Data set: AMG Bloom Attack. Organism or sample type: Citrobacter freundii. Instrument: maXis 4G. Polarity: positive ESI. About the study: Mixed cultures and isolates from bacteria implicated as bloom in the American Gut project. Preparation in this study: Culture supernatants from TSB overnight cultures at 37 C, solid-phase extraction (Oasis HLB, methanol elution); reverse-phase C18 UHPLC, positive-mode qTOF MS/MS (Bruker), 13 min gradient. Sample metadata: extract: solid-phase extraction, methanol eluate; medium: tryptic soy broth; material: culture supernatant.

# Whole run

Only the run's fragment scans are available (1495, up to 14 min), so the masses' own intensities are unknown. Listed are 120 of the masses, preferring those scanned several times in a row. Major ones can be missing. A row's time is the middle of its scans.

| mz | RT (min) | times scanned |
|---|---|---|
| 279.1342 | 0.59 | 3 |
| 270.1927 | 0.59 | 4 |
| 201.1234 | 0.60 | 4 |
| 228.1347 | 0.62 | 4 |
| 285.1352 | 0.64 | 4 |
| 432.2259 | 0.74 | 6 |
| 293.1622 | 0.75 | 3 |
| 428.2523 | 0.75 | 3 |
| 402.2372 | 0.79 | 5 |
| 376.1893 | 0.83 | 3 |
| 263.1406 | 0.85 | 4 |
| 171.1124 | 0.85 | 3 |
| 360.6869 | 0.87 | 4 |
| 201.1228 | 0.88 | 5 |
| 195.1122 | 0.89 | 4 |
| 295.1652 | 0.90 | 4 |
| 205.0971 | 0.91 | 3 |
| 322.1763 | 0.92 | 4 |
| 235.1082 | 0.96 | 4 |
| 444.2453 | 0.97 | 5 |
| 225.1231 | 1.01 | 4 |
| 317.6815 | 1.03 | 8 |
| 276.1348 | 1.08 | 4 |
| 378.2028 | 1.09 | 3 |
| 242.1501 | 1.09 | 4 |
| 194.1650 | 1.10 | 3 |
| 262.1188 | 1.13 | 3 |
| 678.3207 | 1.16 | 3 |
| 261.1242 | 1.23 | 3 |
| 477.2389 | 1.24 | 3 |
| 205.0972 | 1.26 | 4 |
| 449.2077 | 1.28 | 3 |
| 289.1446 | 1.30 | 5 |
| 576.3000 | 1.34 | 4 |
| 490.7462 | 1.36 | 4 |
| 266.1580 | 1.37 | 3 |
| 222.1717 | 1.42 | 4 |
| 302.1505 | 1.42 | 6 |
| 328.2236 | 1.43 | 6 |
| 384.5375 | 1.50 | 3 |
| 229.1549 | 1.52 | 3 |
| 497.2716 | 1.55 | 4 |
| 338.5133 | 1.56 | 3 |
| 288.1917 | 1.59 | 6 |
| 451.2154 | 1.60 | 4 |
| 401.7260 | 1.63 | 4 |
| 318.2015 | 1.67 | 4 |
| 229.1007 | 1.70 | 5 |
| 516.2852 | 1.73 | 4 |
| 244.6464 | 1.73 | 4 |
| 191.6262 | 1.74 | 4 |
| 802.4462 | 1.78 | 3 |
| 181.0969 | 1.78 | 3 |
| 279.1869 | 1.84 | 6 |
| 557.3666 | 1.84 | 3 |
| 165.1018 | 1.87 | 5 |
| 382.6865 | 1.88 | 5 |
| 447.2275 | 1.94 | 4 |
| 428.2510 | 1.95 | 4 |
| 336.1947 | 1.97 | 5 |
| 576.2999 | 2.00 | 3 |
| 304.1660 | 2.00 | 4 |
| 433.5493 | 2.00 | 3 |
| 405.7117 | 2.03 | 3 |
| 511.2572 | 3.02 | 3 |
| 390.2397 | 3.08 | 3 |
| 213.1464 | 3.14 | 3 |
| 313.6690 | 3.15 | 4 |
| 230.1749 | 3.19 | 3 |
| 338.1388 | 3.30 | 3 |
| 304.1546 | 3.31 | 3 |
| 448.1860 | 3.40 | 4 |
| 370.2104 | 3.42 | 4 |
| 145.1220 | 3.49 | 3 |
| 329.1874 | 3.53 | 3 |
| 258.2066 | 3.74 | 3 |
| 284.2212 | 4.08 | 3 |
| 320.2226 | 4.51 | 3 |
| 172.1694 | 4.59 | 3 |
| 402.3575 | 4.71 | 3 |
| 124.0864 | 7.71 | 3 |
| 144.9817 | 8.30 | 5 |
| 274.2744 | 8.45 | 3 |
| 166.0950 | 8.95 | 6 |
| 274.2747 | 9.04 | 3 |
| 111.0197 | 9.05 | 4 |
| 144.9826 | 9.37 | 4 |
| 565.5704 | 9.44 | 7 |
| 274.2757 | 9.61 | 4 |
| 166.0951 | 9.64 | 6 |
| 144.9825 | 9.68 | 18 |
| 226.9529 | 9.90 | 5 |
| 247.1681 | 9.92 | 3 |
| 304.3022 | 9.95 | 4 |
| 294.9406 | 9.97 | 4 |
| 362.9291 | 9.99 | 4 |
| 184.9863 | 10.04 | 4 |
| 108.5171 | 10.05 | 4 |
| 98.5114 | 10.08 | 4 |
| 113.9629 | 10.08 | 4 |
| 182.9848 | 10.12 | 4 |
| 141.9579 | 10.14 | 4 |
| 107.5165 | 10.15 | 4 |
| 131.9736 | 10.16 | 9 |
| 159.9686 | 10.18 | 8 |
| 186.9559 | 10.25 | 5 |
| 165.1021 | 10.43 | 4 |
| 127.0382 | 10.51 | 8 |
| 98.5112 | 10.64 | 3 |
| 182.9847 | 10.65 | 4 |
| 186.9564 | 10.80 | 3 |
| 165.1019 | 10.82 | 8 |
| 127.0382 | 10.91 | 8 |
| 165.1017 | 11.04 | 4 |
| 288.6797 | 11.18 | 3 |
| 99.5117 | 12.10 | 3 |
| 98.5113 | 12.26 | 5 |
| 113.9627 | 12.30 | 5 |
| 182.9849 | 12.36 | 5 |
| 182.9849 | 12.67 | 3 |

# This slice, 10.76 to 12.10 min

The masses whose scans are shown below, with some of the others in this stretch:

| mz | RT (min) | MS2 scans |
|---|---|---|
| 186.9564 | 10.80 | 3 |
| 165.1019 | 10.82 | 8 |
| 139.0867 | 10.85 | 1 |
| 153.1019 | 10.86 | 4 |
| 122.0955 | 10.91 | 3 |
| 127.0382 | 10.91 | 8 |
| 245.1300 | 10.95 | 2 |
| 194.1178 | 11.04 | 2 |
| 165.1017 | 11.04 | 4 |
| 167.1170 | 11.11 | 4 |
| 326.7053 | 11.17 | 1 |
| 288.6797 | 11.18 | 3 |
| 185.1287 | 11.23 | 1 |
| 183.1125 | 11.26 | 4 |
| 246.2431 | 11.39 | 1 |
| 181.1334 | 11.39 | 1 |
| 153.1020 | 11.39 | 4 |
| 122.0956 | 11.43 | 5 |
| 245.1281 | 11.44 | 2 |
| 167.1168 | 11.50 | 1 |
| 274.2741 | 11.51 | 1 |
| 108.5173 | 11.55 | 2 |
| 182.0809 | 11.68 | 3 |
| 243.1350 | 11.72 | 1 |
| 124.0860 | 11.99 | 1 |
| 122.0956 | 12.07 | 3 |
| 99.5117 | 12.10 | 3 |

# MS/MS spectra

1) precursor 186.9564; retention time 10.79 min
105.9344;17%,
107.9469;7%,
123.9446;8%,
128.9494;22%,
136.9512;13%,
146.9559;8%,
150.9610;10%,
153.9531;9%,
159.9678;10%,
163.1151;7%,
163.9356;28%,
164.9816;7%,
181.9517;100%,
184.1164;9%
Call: Ion formula probably C4H5Cl2O4+. This scan alone may not settle the call. Much of the strong signal is not assigned to this ion.

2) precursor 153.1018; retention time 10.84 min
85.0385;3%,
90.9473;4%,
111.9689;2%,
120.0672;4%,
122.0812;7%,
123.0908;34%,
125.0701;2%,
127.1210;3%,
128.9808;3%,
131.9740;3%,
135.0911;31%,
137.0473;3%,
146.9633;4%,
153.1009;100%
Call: Ion C8H13N2O+, likely [M+H]+ of C8H12N2O; structure open. This scan alone may not settle the call. Estimated probability 0.90.
Fragment ions:
  m/z 85.0385 C3H5N2O+
  m/z 120.0672 C7H8N2+•
  m/z 123.0908 C7H11N2+
  m/z 125.0701 C6H9N2O+
  m/z 135.0911 C8H11N2+
  m/z 153.1009 C8H13N2O+ (precursor)

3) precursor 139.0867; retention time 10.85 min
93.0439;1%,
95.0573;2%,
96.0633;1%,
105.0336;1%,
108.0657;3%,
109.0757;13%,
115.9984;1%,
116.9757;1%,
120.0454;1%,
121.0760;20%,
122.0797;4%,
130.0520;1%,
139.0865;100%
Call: Ion C7H11N2O+, likely [M+H]+ of C7H10N2O; structure open. This scan alone may not settle the call. Estimated probability 0.85.
Fragment ions:
  m/z 93.0439 C5H5N2+
  m/z 109.0757 C6H9N2+
  m/z 121.0760 C7H9N2+
  m/z 139.0865 C7H11N2O+ (precursor)

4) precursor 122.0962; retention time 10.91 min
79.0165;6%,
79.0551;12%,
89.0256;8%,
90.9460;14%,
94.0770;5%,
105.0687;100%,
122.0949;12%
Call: Composition C8H12N+; not identified further. This scan alone may not settle the call. Estimated probability 0.96.
Fragment ions:
  m/z 105.0687 C8H9+
  m/z 122.0949 C8H12N+ (precursor)

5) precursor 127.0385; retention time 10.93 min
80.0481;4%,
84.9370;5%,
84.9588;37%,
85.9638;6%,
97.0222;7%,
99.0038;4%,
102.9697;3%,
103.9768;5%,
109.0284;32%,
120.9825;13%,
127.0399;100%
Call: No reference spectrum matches. No formula scored well. Neutral losses: H2O to 109.0284. Fragments with one fitting formula: 109.0284 C6H5O2+.

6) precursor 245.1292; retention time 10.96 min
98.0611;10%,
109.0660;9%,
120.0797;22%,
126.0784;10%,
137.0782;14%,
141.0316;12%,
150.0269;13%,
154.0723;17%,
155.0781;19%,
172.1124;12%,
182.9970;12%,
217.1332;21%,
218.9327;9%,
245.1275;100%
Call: Ion C14H17N2O2+, likely [M+H]+ of C14H16N2O2; structure open.

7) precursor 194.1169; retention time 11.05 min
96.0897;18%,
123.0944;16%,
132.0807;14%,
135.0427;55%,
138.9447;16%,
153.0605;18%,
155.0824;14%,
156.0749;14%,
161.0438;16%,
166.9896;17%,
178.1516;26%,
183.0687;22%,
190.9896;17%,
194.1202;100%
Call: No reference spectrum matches. No formula scored well. Neutral losses: C3H9N to 135.0427. Fragments with one fitting formula: 132.0807 C9H10N+.

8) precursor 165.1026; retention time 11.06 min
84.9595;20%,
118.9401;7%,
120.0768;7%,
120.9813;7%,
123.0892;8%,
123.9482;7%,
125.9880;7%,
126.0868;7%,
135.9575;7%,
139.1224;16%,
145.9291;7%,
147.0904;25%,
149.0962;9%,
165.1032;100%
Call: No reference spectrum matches. No formula scored well. Neutral losses: H2O to 147.0904. Fragments with one fitting formula: 147.0904 C9H11N2+.

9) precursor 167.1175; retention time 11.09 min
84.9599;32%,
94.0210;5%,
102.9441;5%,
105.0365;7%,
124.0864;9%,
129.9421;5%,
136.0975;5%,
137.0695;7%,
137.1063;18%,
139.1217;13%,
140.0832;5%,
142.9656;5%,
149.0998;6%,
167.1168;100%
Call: Ion formula probably C9H15N2O+.

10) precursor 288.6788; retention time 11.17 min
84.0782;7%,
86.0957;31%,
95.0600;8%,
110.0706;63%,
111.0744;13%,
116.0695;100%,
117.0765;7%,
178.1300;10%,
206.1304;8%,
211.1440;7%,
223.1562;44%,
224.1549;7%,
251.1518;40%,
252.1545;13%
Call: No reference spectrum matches. No formula scored well. Fragments with one fitting formula: 86.0957 C5H12N+. Possible markers: 86.0957 (leucine or isoleucine immonium).

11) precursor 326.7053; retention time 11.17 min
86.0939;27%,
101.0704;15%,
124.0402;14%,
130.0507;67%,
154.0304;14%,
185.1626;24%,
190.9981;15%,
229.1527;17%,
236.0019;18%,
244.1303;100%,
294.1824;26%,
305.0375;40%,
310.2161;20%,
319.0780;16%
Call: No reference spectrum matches. No formula scored well. Fragments with one fitting formula: 101.0704 C4H9N2O+.

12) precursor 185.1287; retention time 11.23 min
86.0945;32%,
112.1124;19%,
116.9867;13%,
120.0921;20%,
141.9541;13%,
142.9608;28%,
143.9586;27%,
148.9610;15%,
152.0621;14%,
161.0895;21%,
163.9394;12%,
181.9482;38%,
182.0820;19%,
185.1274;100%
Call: Ion formula probably C9H17N2O2+. Much of the strong signal is not assigned to this ion.

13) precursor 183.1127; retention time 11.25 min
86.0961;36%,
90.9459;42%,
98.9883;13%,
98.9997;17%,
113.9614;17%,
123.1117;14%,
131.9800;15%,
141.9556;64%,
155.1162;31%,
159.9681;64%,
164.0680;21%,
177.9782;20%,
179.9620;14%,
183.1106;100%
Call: Ion formula probably C9H15N2O2+. Much of the strong signal is not assigned to this ion.

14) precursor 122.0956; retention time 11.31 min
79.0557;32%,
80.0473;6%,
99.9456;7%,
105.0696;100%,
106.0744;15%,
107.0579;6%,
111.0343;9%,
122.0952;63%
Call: Composition C8H12N+; not identified further. This scan alone may not settle the call. Estimated probability 0.96.
Fragment ions:
  m/z 105.0696 C8H9+
  m/z 122.0952 C8H12N+ (precursor)

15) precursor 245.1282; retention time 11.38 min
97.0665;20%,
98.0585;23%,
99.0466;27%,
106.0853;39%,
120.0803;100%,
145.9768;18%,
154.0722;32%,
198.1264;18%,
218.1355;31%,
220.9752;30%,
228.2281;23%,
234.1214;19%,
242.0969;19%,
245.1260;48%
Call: Tentatively cyclo(L-Phe-D-Pro), O=C1NC(Cc2ccccc2)C(=O)N2CCCC12 or a related isomer (C14H16N2O2, [M+H]+).

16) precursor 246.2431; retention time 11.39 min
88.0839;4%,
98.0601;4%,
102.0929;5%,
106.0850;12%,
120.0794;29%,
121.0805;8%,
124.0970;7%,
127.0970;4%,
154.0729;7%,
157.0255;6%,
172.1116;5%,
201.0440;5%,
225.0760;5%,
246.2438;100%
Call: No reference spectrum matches. Ranked ion formulas (unconfirmed): C14H32NO2+, score 0.09. Fragments with one fitting formula: 106.0850 C4H12NO2+.

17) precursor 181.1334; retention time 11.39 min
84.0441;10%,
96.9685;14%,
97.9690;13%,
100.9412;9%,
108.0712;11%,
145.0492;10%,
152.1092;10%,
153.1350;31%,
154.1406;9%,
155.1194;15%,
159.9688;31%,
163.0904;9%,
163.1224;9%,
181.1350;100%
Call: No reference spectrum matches. No formula scored well. Neutral losses: H2O to 163.1224. Fragments with one fitting formula: 84.0441 C4H6NO+. Possible markers: 84.0441 (glutamate or glutamine fragment).

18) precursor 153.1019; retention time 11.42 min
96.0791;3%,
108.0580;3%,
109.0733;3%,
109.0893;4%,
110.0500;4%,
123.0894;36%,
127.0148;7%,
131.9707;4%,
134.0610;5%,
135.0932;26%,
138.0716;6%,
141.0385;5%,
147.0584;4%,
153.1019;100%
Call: Ion C8H13N2O+, likely [M+H]+ of C8H12N2O; structure open.

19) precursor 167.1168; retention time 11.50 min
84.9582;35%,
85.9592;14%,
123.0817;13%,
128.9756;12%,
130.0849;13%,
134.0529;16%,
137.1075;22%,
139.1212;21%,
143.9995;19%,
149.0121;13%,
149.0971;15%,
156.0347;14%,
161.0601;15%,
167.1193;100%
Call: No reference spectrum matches. No formula scored well. Neutral losses: CO to 139.1212. Fragments with one fitting formula: 137.1075 C8H13N2+.

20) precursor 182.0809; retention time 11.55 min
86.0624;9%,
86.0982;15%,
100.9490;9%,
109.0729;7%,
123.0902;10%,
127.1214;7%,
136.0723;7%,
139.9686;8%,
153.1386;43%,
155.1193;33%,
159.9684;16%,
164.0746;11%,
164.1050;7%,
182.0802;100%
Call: Ion formula probably C9H12NO3+.

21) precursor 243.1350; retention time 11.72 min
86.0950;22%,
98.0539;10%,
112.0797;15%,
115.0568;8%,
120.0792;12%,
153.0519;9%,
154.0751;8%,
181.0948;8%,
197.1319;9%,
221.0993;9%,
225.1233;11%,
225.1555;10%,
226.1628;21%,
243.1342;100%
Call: Ion formula probably C11H19N2O4+. This spectrum alone may not be enough to confirm it.

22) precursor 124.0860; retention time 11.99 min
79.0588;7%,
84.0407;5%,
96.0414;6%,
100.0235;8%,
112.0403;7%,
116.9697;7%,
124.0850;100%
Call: Ion formula probably C6H10N3+. This scan alone may not settle the call.

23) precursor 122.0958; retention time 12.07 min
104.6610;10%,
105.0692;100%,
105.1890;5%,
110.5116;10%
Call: Ion formula probably C8H12N+. This scan alone may not settle the call. Estimated probability 0.83.
Fragment ions:
  m/z 105.0692 C8H9+

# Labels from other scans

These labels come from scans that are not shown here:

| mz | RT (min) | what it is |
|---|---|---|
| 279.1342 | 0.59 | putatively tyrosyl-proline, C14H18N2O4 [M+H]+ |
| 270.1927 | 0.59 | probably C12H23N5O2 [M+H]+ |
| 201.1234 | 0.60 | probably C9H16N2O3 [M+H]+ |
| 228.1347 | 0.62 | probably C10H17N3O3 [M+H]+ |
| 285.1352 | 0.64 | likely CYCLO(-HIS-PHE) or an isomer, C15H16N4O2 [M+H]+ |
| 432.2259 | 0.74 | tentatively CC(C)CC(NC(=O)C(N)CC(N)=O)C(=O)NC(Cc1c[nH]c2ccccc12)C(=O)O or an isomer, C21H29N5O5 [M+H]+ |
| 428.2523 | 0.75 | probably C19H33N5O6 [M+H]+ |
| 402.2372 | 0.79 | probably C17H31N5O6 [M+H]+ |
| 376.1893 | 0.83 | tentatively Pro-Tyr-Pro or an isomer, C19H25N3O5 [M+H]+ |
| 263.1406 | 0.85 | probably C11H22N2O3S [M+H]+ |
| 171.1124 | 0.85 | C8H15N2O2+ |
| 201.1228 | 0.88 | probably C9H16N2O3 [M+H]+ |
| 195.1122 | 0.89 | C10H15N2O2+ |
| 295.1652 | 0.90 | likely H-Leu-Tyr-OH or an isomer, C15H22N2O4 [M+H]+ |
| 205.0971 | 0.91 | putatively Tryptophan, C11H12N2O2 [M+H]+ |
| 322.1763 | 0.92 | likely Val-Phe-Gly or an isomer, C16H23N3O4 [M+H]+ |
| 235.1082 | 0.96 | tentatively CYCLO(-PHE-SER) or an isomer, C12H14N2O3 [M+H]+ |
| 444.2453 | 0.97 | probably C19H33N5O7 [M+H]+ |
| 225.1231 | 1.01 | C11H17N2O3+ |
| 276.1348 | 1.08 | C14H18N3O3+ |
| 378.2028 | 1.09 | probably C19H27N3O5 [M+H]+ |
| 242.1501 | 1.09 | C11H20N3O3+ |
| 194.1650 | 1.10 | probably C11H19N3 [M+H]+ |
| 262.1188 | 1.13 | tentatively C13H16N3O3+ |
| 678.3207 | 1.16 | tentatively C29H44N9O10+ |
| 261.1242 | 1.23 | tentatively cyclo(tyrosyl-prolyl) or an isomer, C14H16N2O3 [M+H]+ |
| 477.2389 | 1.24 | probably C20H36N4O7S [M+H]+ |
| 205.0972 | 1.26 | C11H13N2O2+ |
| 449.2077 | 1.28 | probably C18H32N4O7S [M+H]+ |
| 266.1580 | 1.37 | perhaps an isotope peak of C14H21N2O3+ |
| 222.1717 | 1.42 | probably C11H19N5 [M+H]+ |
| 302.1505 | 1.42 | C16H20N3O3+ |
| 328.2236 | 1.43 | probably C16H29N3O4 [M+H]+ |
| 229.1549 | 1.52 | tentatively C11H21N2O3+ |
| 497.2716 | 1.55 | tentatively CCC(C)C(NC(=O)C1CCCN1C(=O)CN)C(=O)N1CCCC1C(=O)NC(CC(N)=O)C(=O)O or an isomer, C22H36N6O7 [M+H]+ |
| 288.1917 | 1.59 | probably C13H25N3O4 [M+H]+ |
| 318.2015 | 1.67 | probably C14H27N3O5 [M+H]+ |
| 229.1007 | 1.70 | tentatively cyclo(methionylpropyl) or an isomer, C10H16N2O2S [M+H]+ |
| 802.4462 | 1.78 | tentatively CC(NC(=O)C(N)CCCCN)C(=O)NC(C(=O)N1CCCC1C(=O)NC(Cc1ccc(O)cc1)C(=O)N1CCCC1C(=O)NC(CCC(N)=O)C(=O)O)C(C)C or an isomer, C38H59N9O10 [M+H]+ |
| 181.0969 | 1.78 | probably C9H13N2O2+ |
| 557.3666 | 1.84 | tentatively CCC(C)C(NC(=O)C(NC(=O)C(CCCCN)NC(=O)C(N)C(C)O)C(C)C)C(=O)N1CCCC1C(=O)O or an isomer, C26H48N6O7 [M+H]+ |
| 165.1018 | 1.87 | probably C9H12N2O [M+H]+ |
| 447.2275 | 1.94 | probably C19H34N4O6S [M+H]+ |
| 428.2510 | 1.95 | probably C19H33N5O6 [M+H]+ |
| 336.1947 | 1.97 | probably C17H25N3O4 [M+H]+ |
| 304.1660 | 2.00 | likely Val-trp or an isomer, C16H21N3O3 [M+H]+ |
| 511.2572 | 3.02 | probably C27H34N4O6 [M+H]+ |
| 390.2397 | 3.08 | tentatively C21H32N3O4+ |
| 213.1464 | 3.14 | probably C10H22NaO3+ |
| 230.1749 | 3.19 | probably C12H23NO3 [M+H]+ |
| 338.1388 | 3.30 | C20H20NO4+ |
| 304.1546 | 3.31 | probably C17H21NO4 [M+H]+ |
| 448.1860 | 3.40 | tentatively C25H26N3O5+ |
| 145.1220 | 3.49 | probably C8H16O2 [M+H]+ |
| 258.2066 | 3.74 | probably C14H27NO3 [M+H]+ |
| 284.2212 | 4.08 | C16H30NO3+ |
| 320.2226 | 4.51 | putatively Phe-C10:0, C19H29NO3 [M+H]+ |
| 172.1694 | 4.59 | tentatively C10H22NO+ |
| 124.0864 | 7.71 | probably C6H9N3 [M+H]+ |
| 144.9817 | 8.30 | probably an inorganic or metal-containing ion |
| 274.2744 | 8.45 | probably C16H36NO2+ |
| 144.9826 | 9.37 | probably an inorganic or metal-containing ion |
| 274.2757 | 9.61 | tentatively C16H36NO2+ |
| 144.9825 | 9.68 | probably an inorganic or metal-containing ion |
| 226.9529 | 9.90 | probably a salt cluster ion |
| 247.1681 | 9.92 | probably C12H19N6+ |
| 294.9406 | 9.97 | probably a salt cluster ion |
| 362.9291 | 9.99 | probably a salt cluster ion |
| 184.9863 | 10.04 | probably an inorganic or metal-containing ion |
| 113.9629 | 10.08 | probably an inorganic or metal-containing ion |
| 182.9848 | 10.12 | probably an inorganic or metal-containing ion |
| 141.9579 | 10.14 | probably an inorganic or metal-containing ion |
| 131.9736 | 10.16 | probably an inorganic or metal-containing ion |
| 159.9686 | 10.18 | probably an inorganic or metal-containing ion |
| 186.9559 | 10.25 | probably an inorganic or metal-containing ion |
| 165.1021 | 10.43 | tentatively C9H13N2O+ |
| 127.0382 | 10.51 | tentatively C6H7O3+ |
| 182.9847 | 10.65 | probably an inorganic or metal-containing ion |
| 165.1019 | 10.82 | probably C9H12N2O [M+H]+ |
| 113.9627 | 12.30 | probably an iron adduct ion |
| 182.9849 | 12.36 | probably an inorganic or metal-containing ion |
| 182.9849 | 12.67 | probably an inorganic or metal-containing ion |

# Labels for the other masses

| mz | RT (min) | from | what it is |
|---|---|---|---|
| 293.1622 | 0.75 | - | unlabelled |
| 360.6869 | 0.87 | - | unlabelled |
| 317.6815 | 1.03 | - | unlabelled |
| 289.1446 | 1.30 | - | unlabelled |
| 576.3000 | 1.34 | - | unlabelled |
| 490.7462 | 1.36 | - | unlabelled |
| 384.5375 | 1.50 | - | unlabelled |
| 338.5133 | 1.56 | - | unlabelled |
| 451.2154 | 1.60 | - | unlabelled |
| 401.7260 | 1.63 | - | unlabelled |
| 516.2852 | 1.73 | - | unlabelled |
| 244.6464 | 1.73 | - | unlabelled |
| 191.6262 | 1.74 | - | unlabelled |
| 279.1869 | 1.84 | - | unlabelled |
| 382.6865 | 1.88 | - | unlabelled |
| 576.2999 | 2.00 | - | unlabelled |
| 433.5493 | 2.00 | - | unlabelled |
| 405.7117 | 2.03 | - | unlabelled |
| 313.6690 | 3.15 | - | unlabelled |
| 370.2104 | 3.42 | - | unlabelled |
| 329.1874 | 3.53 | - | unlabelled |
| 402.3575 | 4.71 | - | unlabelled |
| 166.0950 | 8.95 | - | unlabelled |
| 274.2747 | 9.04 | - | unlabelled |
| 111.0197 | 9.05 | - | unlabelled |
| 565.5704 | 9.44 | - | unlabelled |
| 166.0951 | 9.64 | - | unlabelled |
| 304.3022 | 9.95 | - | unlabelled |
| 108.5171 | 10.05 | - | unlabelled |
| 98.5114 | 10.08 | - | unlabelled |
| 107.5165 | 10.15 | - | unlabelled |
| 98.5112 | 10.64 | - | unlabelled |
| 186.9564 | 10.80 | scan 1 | tentatively C4H5Cl2O4+ (the spectrum may be mixed) |
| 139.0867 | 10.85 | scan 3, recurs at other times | probably C7H10N2O [M+H]+ (perhaps background, or a peak's tail) |
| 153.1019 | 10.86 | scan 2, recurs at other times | probably C8H12N2O [M+H]+ (perhaps background, or a peak's tail) |
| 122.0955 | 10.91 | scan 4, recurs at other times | probably C8H12N+ (perhaps background, or a peak's tail) |
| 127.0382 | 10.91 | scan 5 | unlabelled |
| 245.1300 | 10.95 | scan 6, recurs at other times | probably C14H16N2O2 [M+H]+ (perhaps background, or a peak's tail) |
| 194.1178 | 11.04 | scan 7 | unlabelled |
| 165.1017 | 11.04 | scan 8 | unlabelled |
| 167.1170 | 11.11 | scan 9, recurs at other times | tentatively C9H15N2O+ (perhaps background, or a peak's tail) |
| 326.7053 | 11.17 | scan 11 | unlabelled |
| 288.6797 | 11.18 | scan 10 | unlabelled |
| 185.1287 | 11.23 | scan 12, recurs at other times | tentatively C9H17N2O2+ (the spectrum may be mixed) (perhaps background, or a peak's tail) |
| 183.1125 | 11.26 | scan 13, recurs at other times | tentatively C9H15N2O2+ (the spectrum may be mixed) (perhaps background, or a peak's tail) |
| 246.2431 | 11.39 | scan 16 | unlabelled |
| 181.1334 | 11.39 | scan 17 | unlabelled |
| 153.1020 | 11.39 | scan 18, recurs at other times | probably C8H12N2O [M+H]+ (perhaps background, or a peak's tail) |
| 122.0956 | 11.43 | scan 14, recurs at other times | probably C8H12N+ (perhaps background, or a peak's tail) |
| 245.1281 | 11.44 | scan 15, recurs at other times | tentatively cyclo(L-Phe-D-Pro) or an isomer, C14H16N2O2 [M+H]+ (perhaps background, or a peak's tail) |
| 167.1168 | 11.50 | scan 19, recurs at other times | unlabelled (perhaps background, or a peak's tail) |
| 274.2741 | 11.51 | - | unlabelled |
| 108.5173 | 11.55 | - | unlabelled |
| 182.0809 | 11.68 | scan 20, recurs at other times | tentatively C9H12NO3+ (perhaps background, or a peak's tail) |
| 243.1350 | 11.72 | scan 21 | tentatively C11H19N2O4+ |
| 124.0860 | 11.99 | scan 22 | tentatively C6H10N3+ |
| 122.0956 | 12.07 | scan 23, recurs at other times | tentatively C8H12N+ (perhaps background, or a peak's tail) |
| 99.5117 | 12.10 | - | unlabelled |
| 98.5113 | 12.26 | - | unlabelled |